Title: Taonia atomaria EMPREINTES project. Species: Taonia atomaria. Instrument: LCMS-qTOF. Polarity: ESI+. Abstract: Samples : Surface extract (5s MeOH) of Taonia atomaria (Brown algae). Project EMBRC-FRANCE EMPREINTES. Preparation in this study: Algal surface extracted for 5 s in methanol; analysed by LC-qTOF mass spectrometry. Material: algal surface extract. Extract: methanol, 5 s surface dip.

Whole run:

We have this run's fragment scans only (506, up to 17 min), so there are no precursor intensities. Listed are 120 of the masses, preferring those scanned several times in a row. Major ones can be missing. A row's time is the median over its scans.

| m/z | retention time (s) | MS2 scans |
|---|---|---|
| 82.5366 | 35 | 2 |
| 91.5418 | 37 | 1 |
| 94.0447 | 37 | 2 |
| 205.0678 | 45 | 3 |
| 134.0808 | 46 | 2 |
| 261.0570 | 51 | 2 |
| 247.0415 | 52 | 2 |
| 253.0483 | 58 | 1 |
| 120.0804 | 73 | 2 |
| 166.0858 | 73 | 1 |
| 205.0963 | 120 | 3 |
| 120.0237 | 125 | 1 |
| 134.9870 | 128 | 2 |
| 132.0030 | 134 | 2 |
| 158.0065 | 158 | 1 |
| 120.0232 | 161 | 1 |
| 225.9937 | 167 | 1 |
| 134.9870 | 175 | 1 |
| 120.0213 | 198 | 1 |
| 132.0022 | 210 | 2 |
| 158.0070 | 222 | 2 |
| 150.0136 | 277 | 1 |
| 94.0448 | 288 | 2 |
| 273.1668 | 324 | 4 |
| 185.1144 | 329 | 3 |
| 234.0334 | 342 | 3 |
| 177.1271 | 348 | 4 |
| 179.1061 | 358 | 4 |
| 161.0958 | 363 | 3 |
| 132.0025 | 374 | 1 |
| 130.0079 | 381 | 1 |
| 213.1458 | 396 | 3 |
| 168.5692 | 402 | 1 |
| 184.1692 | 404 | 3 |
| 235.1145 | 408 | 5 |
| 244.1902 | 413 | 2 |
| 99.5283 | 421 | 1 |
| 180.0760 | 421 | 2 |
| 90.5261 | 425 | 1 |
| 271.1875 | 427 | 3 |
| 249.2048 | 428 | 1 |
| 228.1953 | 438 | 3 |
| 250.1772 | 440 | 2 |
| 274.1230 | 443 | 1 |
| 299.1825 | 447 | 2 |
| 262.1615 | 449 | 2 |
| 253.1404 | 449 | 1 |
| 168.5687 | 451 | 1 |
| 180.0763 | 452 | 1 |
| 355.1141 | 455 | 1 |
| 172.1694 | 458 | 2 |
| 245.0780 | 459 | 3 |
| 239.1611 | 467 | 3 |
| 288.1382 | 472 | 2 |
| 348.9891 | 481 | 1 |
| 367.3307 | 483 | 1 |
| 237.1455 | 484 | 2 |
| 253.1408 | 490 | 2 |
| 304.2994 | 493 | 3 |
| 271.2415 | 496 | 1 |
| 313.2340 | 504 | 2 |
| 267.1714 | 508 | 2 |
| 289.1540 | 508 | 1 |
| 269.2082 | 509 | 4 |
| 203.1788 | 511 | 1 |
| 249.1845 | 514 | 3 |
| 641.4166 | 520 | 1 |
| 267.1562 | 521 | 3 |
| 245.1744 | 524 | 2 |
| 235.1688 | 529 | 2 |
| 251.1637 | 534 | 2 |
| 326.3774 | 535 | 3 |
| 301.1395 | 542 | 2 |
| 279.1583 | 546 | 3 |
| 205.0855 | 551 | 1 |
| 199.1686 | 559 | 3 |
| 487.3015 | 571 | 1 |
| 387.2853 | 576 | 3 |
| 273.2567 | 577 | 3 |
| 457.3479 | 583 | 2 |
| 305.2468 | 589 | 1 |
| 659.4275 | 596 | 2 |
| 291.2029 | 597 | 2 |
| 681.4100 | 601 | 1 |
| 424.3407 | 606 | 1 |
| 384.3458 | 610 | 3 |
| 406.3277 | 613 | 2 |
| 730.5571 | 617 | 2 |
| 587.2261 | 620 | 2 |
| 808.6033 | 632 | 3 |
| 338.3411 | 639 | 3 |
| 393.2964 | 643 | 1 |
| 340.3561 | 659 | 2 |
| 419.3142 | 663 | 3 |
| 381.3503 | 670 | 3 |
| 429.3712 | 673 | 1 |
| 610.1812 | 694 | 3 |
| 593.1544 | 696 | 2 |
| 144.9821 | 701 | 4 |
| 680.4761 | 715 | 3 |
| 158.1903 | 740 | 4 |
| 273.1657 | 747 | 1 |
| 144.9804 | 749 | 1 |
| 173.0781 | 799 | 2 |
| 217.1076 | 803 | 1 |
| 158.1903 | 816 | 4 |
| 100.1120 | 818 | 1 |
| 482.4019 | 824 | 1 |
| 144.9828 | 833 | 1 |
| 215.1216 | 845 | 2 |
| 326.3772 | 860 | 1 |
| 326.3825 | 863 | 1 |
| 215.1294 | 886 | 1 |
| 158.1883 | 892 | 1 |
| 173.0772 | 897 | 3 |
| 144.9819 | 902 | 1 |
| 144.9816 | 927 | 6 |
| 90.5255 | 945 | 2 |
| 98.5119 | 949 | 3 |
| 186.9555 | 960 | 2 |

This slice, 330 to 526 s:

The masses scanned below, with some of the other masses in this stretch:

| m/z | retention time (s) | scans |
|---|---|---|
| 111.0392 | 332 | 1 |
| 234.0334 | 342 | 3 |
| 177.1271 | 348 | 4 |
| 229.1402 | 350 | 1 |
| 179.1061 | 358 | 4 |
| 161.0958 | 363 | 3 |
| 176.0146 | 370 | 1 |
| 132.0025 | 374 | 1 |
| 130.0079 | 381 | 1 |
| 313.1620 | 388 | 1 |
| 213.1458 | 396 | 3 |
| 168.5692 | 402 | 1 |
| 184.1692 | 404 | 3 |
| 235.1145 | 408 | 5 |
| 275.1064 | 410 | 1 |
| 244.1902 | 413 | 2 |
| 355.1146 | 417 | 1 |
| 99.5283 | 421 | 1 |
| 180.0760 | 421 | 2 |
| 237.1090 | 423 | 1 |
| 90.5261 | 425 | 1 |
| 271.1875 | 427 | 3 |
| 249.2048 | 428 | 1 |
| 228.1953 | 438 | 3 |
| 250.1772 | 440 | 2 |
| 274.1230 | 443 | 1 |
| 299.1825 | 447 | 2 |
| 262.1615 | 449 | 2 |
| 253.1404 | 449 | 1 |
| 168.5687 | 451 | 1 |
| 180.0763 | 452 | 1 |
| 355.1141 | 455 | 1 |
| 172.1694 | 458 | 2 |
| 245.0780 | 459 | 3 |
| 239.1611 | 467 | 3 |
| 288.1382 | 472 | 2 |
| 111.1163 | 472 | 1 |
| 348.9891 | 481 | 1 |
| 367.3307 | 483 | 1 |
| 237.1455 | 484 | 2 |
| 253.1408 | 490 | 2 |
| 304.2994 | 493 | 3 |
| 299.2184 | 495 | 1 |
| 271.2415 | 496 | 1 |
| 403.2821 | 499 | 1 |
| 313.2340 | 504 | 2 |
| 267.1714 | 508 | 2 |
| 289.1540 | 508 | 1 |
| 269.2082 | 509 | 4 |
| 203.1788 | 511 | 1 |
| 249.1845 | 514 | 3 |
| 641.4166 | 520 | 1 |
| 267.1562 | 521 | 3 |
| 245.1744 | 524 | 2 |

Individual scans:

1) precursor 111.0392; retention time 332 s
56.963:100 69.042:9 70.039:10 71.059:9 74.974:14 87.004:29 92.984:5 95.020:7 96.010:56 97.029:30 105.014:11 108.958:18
Unknown.

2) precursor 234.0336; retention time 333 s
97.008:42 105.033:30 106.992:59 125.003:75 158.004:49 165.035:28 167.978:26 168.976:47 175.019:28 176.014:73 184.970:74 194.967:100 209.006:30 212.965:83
Unknown.

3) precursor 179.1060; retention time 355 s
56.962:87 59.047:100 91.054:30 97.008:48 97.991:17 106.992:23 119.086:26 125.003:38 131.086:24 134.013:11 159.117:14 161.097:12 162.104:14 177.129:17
C11H15O2+; most likely C11H14O2 as [M+H]+. No structure assigned. Some main peaks are unassigned, so the spectrum may be mixed.

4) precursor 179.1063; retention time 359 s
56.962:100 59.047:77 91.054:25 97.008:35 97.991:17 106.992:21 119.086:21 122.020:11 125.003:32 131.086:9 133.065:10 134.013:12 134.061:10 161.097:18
C11H15O2+; most likely C11H14O2 as [M+H]+. No structure assigned. Some main peaks are unassigned, so the spectrum may be mixed.

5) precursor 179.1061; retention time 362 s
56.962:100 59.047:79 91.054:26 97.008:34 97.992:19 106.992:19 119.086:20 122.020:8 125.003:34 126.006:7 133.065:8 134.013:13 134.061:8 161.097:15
C11H15O2+; most likely C11H14O2 as [M+H]+. No structure assigned. Some main peaks are unassigned, so the spectrum may be mixed.

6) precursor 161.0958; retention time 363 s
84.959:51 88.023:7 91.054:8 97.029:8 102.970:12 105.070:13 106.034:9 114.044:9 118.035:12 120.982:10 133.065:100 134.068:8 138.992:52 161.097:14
Comes out with scan 3, and together they fit one molecule, C11H14O2, as [M+H]+ there and [M+H-H2O]+ here. So this ion is probably C11H13O+.

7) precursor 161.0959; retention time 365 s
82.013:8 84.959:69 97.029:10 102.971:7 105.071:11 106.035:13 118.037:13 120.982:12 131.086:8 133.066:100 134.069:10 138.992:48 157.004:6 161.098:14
Comes out with scan 3, and the two masses fit one molecule, C11H14O2, as [M+H]+ there and [M+H-H2O]+ here. That would make the ion C11H13O+.

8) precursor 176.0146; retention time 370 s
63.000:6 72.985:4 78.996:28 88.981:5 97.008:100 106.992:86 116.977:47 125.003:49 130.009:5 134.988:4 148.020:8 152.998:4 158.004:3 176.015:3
Probably not a sample metabolite as such: calcium adduct ion, CaC8H8O2+. Confidence 0.65.

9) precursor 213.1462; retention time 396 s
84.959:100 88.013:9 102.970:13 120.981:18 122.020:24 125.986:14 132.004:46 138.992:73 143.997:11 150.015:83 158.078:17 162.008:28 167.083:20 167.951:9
Ion formula probably C12H21O3+. The call may need more than this one scan. Some main peaks are unassigned, so the spectrum may be mixed.

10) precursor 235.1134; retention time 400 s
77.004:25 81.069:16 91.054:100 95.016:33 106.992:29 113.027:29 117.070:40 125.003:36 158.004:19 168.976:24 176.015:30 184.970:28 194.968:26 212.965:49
Ion formula probably C14H19OS+. Some main peaks are unassigned, so the spectrum may be mixed.

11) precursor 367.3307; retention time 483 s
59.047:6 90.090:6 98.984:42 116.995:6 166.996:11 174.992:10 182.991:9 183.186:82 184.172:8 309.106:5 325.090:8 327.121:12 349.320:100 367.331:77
Losses from the precursor: H2O to 349.320. Low-mass fragments fit 90.090 C4H12NO+.

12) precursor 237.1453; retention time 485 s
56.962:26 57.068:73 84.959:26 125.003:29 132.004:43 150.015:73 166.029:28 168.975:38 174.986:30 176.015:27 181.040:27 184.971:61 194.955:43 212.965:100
Ion formula probably C14H21O3+. The call may need more than this one scan. Some main peaks are unassigned, so the spectrum may be mixed.

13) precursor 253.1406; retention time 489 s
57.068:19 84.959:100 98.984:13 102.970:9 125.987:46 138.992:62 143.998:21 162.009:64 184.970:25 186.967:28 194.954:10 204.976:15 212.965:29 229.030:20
Ion formula probably C12H22NaO4+. The call may need more than this one scan. Some main peaks are unassigned, so the spectrum may be mixed.

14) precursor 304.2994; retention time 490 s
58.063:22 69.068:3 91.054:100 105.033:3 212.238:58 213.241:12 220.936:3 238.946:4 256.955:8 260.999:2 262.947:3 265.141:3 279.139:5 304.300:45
Ion formula C21H38N+; adduct and structure open. Confidence 0.97. Likely class: Benzene and substituted derivatives. A better scan would help confirm this.
Peak assignments:
304.300 = C21H38N+ precursor
212.238 = C14H30N+ (loss of C7H8)
91.054 = C7H7+

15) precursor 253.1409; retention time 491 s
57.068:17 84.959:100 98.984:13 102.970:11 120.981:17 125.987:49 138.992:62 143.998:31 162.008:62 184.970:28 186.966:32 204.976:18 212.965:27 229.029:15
Ion formula probably C12H22NaO4+. The call may need more than this one scan. Some main peaks are unassigned, so the spectrum may be mixed.

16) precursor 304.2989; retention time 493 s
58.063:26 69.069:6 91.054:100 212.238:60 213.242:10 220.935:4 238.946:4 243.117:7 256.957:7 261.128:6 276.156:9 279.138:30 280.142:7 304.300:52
Ion formula C21H38N+; adduct and structure open. A better scan would help confirm this. Confidence 0.98.
Peak assignments:
304.300 = C21H38N+ precursor
212.238 = C14H30N+ (loss of C7H8)
91.054 = C7H7+
69.069 = C5H9+

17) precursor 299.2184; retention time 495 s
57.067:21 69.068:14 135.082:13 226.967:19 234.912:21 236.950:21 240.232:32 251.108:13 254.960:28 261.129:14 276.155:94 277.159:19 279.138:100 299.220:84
Unknown.

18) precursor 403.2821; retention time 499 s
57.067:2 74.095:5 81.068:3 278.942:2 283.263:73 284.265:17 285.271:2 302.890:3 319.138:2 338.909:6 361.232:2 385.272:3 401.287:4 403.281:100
Tentative formulas, best first: C25H39O4+ 0.50. If right, neutral C25H38O4, [M+H]+.

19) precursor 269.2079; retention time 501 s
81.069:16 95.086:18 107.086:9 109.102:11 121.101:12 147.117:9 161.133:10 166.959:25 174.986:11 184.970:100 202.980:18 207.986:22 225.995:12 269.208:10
Unknown.

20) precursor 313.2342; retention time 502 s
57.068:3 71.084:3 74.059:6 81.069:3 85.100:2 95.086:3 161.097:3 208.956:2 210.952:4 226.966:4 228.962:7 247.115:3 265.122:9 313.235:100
Low-mass fragments fit 95.086 C7H11+, 85.100 C6H13+, 74.059 C3H8NO+.

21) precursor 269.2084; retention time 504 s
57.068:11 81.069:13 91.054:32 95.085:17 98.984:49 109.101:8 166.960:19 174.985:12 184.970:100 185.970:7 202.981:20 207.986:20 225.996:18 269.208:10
Ion formula probably C16H29O3+. The call may need more than this one scan. Some main peaks are unassigned, so the spectrum may be mixed.

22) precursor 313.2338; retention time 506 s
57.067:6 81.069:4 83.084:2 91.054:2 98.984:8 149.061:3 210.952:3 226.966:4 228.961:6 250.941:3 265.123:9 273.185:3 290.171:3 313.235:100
Low-mass fragments fit 91.054 C7H7+. Commonly read as 91.054 (benzyl or tropylium), though other structures fit.

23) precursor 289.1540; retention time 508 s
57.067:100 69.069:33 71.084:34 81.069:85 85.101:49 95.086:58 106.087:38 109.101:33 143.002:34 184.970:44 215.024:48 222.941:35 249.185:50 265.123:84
Ion formula C12H27NaO4P+; adduct and structure open. This ion alone may not settle the call. Some main peaks are unassigned, so the spectrum may be mixed.

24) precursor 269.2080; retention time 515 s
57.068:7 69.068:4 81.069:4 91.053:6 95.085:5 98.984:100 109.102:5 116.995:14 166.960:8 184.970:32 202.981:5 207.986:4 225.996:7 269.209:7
Ion formula probably C16H29O3+. The call may need more than this one scan. Some main peaks are unassigned, so the spectrum may be mixed.

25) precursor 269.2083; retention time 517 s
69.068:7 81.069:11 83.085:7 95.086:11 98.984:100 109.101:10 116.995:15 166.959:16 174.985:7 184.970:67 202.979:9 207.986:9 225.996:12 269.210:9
Low-mass fragments fit 83.085 C6H11+.

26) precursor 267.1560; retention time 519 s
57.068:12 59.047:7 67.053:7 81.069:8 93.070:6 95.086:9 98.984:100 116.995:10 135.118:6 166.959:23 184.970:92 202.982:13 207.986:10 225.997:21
Ion formula probably C13H24NaO4+. Some main peaks are unassigned, so the spectrum may be mixed.

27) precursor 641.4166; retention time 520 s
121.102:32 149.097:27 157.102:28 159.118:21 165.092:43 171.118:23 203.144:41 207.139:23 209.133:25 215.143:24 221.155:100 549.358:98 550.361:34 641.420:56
Low-mass fragments fit 171.118 C13H15+, 159.118 C12H15+, 157.102 C12H13+, 149.097 C10H13O+, 121.102 C9H13+. Tentative formulas, best first: C42H57O5+ 0.18.

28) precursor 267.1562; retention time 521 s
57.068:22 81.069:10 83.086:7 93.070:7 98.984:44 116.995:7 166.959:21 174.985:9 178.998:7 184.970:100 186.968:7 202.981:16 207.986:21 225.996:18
Ion formula probably C13H24NaO4+. Some main peaks are unassigned, so the spectrum may be mixed.

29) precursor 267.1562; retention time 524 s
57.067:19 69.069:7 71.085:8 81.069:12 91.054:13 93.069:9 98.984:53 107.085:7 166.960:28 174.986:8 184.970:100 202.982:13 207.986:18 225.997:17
Ion formula probably C13H24NaO4+. Some main peaks are unassigned, so the spectrum may be mixed.

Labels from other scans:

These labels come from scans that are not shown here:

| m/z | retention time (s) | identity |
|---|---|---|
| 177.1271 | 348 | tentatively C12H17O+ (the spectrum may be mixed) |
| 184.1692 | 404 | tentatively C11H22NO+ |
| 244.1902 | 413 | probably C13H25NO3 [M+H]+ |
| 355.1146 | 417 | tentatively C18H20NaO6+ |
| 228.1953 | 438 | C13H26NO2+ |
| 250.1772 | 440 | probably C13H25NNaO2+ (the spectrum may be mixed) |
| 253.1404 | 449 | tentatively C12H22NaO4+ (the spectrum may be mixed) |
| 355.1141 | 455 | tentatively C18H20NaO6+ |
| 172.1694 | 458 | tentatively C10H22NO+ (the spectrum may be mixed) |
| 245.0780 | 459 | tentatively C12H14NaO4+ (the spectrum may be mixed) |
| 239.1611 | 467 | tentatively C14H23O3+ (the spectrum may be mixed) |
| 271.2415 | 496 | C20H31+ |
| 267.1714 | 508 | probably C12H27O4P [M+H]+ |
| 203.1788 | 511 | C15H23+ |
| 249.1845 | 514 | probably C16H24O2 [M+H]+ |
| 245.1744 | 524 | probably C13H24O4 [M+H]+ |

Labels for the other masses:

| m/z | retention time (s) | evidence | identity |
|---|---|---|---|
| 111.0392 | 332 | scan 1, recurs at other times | unlabelled (perhaps background, or a peak's tail) |
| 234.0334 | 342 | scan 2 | unlabelled |
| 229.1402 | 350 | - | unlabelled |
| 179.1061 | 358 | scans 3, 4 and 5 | probably C11H14O2 [M+H]+ (the spectrum may be mixed) |
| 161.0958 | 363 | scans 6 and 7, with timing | probably [M+H-H2O]+ of the molecule that gives 179.1061 (C11H14O2) |
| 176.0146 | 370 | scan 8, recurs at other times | probably a calcium adduct ion (perhaps background, or a peak's tail) |
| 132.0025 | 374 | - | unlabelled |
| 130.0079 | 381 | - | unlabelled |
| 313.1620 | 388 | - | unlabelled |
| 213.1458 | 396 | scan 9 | tentatively C12H21O3+ (the spectrum may be mixed) |
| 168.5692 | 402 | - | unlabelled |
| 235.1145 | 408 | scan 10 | tentatively C14H19OS+ (the spectrum may be mixed) |
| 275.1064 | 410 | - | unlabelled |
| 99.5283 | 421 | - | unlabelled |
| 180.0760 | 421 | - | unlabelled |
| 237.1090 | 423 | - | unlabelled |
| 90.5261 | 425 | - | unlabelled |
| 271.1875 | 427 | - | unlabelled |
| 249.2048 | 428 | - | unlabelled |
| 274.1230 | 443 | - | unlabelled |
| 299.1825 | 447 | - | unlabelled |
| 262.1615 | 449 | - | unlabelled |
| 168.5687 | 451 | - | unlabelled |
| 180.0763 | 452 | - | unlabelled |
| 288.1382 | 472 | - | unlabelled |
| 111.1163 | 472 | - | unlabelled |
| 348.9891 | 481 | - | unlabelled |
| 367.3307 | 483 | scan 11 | unlabelled |
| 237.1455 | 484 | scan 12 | tentatively C14H21O3+ (the spectrum may be mixed) |
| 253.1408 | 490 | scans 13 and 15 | tentatively C12H22NaO4+ (the spectrum may be mixed) |
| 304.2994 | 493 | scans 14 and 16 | probably C21H38N+ |
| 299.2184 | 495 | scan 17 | unlabelled |
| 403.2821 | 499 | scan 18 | unlabelled |
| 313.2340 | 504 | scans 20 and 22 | unlabelled |
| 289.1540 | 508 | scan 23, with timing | probably [M+Na]+ of the molecule that gives 267.1714 (C12H27O4P) |
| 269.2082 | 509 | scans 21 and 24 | tentatively C16H29O3+ (the spectrum may be mixed) |
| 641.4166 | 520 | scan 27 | unlabelled |
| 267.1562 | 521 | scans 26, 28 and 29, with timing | probably [M+Na]+ of the molecule that gives 245.1744 (C13H24O4) |

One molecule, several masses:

- At 358 s, 2 masses probably come from one molecule, C11H14O2: 179.1061 [M+H]+ and 161.0958 [M+H-H2O]+.
- At 508 s, 2 masses probably come from one molecule, C12H27O4P: 267.1714 [M+H]+ and 289.1540 [M+Na]+.
- At 524 s, 2 masses probably come from one molecule, C13H24O4: 245.1744 [M+H]+ and 267.1562 [M+Na]+.